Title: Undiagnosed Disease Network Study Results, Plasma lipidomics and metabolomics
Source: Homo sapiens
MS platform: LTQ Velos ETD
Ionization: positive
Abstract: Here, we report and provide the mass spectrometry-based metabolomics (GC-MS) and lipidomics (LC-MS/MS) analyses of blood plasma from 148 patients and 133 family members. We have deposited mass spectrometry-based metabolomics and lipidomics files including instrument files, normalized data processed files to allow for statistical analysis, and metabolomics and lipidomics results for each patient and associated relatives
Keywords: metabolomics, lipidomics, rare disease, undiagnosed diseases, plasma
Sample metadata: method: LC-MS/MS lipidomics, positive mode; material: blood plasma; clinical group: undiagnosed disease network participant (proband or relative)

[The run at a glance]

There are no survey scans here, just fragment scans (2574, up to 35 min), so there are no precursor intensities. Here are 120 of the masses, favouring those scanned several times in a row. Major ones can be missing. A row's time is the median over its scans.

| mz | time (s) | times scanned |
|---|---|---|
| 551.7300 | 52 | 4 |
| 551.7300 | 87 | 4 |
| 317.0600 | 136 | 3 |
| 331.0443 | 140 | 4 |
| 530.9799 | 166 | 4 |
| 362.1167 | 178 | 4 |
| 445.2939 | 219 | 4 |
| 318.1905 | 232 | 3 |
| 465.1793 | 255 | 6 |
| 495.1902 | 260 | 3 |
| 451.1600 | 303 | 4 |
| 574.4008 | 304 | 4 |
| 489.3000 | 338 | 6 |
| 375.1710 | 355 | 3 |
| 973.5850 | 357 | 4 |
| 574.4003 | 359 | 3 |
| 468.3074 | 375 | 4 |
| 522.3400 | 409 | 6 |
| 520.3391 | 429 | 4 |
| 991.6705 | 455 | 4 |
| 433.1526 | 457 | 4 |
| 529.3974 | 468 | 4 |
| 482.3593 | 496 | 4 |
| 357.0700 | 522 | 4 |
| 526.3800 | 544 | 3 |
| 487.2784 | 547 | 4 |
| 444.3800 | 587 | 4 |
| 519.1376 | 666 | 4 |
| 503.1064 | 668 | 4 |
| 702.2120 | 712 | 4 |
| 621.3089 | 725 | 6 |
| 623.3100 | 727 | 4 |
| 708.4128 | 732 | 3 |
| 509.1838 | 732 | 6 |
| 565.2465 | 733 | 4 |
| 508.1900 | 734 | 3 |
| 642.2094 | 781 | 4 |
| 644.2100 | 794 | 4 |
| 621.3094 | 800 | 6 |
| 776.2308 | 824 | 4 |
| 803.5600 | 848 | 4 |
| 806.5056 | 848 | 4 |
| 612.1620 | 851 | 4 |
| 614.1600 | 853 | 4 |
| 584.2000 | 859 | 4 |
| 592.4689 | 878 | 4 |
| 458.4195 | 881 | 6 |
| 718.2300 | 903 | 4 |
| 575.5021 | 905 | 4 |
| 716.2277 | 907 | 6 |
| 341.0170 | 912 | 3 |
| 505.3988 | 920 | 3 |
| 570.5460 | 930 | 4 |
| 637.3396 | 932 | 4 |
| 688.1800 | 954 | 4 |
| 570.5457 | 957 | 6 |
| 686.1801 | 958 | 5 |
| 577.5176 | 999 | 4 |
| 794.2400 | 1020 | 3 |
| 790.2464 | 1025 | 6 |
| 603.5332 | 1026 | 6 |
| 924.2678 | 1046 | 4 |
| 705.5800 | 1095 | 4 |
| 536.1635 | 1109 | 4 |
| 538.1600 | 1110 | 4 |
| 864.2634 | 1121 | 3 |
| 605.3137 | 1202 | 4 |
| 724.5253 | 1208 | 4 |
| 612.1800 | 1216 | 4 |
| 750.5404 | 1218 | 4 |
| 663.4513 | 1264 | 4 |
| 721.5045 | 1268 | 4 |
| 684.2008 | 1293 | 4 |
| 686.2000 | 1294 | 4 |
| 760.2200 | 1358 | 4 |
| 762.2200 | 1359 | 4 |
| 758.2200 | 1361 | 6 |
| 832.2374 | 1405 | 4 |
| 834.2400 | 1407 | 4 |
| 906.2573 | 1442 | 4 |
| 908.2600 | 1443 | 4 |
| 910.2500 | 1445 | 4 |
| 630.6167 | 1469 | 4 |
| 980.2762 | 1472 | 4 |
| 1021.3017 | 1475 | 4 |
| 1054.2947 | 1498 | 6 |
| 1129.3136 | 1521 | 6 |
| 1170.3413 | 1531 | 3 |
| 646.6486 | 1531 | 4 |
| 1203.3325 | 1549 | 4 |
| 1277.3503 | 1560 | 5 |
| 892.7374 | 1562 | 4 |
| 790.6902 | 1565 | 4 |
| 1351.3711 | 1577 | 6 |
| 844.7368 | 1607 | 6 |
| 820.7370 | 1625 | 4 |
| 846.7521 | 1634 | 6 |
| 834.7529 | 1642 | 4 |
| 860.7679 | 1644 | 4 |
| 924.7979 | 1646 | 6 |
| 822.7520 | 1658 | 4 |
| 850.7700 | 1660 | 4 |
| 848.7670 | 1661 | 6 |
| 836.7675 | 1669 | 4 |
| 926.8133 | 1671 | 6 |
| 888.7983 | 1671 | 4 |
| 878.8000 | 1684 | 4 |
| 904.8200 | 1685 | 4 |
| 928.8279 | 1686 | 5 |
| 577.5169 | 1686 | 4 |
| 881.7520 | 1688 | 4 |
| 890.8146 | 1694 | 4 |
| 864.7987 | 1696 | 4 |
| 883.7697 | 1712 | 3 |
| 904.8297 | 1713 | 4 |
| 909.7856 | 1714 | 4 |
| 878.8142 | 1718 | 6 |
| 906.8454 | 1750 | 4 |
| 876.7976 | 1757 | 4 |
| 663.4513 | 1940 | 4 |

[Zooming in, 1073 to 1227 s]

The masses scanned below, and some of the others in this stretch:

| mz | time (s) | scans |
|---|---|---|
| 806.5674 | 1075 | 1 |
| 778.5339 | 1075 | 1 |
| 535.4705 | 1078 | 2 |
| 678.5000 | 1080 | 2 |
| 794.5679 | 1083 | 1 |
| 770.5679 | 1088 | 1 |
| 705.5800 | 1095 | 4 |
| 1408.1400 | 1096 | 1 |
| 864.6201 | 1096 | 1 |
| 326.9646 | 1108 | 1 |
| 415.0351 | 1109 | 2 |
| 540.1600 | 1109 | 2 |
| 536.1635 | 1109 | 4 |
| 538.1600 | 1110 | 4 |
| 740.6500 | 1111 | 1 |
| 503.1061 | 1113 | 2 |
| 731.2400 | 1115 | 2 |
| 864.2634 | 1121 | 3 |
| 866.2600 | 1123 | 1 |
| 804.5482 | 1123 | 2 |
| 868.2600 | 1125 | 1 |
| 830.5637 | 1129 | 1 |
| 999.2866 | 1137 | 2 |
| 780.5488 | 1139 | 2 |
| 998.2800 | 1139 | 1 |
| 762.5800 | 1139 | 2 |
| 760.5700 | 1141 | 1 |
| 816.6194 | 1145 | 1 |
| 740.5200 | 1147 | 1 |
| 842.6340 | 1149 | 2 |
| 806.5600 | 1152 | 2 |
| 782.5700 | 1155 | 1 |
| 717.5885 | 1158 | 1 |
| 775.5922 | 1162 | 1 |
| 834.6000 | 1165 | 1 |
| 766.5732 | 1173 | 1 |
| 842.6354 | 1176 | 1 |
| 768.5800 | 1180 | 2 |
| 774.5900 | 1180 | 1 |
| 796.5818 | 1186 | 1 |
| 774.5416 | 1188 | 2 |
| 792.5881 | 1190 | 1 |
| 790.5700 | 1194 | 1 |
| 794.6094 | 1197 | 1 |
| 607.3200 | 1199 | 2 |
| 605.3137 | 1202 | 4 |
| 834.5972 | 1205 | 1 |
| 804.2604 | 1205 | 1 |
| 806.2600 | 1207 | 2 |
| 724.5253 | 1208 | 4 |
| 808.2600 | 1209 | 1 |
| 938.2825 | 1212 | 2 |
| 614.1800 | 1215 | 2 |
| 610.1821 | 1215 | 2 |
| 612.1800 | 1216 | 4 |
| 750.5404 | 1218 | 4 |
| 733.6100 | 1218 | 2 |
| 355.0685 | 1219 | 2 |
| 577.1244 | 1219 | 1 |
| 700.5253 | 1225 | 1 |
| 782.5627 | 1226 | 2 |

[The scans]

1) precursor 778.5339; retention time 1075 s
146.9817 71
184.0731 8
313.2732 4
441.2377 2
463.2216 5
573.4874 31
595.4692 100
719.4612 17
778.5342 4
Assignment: Tentative composition C42H78NNaO8P+. Confidence 0.51. Class: Glycerophospholipids.
Assigned peaks: 778.5342 C42H78NNaO8P+ (precursor); 719.4612 C39H69NaO8P+ (C3H9N lost); 573.4874 C37H65O4+; 463.2216 C23H37NaO6P+; 313.2732 C19H37O3+; 146.9817 C2H5NaO4P+

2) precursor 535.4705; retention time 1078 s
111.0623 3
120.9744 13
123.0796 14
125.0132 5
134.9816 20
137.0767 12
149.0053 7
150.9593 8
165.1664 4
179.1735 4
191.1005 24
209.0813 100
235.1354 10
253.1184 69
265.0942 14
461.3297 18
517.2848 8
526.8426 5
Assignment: Composition C34H63O4+; not identified further. This scan alone may not settle the call.

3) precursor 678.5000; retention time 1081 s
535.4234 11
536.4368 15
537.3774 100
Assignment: Tentative composition C44H69ClNO2+. This scan alone may not settle the call.

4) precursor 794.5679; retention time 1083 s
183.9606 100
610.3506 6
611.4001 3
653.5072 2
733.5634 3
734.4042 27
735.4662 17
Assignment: Tentative composition C45H81NO8P+. This scan alone may not settle the call. Much of the strong signal is not assigned to this ion.

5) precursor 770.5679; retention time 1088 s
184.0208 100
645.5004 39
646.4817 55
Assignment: Tentative composition C43H81NO8P+. This scan alone may not settle the call.

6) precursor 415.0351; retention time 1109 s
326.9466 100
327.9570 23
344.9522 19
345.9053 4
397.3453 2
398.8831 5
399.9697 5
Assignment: Likely inorganic or metal-containing ion. This scan alone may not settle the call. Confidence 0.78.

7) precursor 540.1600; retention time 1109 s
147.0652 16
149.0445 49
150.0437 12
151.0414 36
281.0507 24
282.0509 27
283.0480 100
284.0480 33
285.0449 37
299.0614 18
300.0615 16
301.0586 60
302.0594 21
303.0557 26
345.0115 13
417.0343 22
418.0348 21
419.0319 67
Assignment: By mass alone: 149.0445 C5H9O5+, 147.0652 C6H11O4+. No formula scored well. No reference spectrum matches.

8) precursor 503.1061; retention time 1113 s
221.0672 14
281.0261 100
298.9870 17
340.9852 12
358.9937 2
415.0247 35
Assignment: Likely siloxane background ion. This scan alone may not settle the call. Confidence 0.93.

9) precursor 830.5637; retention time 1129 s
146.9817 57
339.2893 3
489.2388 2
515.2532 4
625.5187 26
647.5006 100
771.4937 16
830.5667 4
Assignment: Ion C46H82NNaO8P+, likely [M+Na]+ of C46H82NO8P; structure open. Confidence 0.78. Class: Glycerophospholipids.
Assigned peaks: 830.5667 C46H82NNaO8P+ (precursor); 771.4937 C43H73NaO8P+ (C3H9N lost); 625.5187 C41H69O4+; 146.9817 C2H5NaO4P+

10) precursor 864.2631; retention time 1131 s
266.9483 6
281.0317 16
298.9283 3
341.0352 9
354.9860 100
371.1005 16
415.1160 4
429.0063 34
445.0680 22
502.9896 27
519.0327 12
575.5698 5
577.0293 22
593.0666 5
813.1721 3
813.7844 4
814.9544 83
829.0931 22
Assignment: Likely siloxane background ion. This scan alone may not settle the call. Confidence 0.93.

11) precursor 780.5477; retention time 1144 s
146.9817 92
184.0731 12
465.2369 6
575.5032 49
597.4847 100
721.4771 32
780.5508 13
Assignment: Ion C42H80NNaO8P+, likely [M+Na]+ of C42H80NO8P; structure open. Confidence 0.83. Class: Glycerophospholipids.
Assigned peaks: 780.5508 C42H80NNaO8P+ (precursor); 721.4771 C39H71NaO8P+ (C3H9N lost); 575.5032 C37H67O4+; 465.2369 C23H39NaO6P+; 146.9817 C2H5NaO4P+

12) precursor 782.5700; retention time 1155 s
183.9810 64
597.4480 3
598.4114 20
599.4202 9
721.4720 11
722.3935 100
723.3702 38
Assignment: Tentative composition C44H81NO8P+. This scan alone may not settle the call. Much of the strong signal is not assigned to this ion.

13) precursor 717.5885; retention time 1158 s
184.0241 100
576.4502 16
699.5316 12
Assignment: Tentative composition C40H82N2O6P+. This scan alone may not settle the call.

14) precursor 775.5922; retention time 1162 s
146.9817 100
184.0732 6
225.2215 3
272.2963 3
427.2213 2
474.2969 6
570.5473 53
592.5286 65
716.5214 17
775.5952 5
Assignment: Tentative composition C42H84N2O8P+. This scan alone may not settle the call. Confidence 0.78.
Assigned peaks: 775.5952 C42H84N2O8P+ (precursor); 716.5214 C39H75NO8P+ (C3H9N lost); 592.5286 C37H70NO4+; 474.2969 C24H45NO6P+; 184.0732 C5H15NO4P+

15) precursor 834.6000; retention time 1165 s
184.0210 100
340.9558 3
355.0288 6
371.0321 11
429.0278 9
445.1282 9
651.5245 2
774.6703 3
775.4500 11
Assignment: Tentative composition C48H85NO8P+. This scan alone may not settle the call.

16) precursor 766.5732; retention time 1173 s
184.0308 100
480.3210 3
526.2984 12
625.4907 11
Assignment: Tentative composition C44H81NO7P+. This scan alone may not settle the call. Confidence 0.74.

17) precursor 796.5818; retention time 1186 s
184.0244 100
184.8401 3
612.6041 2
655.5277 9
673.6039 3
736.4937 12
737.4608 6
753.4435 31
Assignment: Tentative composition C45H83NO8P+.
Assigned peaks: 184.0244 C7H6NO5+

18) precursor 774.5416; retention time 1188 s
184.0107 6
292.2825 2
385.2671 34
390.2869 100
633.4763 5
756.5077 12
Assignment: Composition C45H77NO7P+; not identified further. This scan alone may not settle the call.

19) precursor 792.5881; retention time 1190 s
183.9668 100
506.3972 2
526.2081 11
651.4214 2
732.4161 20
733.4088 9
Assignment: Tentative composition C46H83NO7P+. Much of the strong signal is not assigned to this ion.

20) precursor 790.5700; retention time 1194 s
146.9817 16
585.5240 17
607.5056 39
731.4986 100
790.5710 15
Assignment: Ion C44H82NNaO7P+, likely [M+Na]+ of C44H82NO7P; structure open. Confidence 0.77. Class: Glycerophospholipids.
Assigned peaks: 790.5710 C44H82NNaO7P+ (precursor); 731.4986 C41H73NaO7P+ (C3H9N lost); 585.5240 C39H69O3+; 146.9817 C2H5NaO4P+

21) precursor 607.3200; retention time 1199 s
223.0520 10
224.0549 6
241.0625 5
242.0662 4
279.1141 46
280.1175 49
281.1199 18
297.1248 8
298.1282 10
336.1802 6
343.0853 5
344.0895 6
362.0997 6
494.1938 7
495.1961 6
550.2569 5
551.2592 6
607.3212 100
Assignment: Tentative composition C33H51O6P2+. The selected precursor is its M+2 isotope peak.

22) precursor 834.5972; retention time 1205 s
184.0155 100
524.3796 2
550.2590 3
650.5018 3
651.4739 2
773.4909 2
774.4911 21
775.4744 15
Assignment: A weak lead: PC 40:6, C48H84NO8P, [M+H]+. Confidence 0.58.
Assigned peaks: 184.0155 C7H7NO3P+

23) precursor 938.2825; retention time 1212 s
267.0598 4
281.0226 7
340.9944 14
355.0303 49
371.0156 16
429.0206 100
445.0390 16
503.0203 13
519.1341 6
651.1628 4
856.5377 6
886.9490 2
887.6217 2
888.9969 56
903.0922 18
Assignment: Likely siloxane background ion. This scan alone may not settle the call. Confidence 0.93.

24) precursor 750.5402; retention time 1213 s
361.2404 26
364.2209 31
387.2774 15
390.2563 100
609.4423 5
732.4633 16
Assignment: A weak lead: PE 38:4, C43H78NO8P, [M+H-H2O]+. This scan alone may not settle the call. Confidence 0.68.
Assigned peaks: 387.2774 C24H37NO3+•; 361.2404 C25H31NO+•

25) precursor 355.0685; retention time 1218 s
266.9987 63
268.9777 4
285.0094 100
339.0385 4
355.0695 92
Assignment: Likely siloxane background ion. Confidence 0.95.

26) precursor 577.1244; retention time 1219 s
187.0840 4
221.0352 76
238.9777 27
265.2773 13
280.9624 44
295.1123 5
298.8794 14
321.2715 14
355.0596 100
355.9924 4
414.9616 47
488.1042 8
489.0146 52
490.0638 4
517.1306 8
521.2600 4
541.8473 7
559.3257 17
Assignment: Likely siloxane background ion. This scan alone may not settle the call. Confidence 0.93.

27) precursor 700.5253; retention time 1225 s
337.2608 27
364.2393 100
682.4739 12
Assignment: Tentative composition C39H75NO7P+. This scan alone may not settle the call. Confidence 0.70.
Assigned peaks: 337.2608 C20H35NO3+•

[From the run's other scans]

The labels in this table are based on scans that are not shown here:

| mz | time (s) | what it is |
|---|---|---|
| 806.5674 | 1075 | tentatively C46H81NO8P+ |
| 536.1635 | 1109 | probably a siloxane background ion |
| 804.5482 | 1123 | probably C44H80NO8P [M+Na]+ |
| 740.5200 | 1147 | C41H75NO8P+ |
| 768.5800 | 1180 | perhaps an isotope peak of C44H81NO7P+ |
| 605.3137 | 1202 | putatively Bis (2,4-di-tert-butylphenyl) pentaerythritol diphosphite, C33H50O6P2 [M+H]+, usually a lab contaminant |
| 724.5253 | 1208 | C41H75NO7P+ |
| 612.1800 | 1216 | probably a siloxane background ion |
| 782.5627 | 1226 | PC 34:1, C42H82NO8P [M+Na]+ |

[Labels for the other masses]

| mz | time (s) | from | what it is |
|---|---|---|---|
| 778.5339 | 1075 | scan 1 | tentatively C42H78NNaO8P+ |
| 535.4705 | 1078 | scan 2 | probably C34H63O4+ |
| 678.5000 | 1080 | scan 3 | tentatively C44H69ClNO2+ |
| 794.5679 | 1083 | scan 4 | tentatively C45H81NO8P+ (the spectrum may be mixed) |
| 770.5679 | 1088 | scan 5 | tentatively C43H81NO8P+ |
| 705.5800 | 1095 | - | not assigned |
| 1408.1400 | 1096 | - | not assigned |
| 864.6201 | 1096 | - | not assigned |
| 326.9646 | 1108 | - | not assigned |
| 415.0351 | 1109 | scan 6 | probably an inorganic or metal-containing ion |
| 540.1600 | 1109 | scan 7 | not assigned |
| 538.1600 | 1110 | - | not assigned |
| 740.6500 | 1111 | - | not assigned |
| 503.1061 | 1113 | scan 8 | probably a siloxane background ion |
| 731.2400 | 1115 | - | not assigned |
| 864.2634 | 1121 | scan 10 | probably a siloxane background ion |
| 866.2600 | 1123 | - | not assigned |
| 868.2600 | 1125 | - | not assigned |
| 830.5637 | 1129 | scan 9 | probably C46H82NO8P [M+Na]+ |
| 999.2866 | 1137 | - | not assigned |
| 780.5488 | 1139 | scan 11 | probably C42H80NO8P [M+Na]+ |
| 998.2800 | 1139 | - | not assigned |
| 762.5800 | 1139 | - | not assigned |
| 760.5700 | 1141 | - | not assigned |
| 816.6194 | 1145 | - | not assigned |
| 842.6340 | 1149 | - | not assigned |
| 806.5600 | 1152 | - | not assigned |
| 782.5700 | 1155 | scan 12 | tentatively C44H81NO8P+ (the spectrum may be mixed) |
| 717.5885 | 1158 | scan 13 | tentatively C40H82N2O6P+ |
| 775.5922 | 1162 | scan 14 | tentatively C42H84N2O8P+ |
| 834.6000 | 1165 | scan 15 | tentatively C48H85NO8P+ |
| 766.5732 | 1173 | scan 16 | tentatively C44H81NO7P+ |
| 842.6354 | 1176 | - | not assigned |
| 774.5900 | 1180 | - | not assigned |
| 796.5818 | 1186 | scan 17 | tentatively C45H83NO8P+ |
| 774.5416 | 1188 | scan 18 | probably C45H77NO7P+ |
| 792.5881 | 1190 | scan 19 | tentatively C46H83NO7P+ (the spectrum may be mixed) |
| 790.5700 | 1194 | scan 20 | probably C44H82NO7P [M+Na]+ |
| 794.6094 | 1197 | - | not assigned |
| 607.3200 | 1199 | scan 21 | perhaps an isotope peak of C33H51O6P2+ |
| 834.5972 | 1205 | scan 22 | tentatively PC 40:6, C48H84NO8P [M+H]+ |
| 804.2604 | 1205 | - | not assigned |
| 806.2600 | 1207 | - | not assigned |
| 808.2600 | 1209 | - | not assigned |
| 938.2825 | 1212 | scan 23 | probably a siloxane background ion |
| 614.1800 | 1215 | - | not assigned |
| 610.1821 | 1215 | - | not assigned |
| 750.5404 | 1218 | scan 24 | tentatively PE 38:4, C43H78NO8P [M+H-H2O]+ |
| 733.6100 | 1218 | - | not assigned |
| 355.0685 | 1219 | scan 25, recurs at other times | probably a siloxane background ion (perhaps background, or a peak's tail) |
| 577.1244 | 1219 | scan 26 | probably a siloxane background ion |
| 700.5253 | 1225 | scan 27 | tentatively C39H75NO7P+ |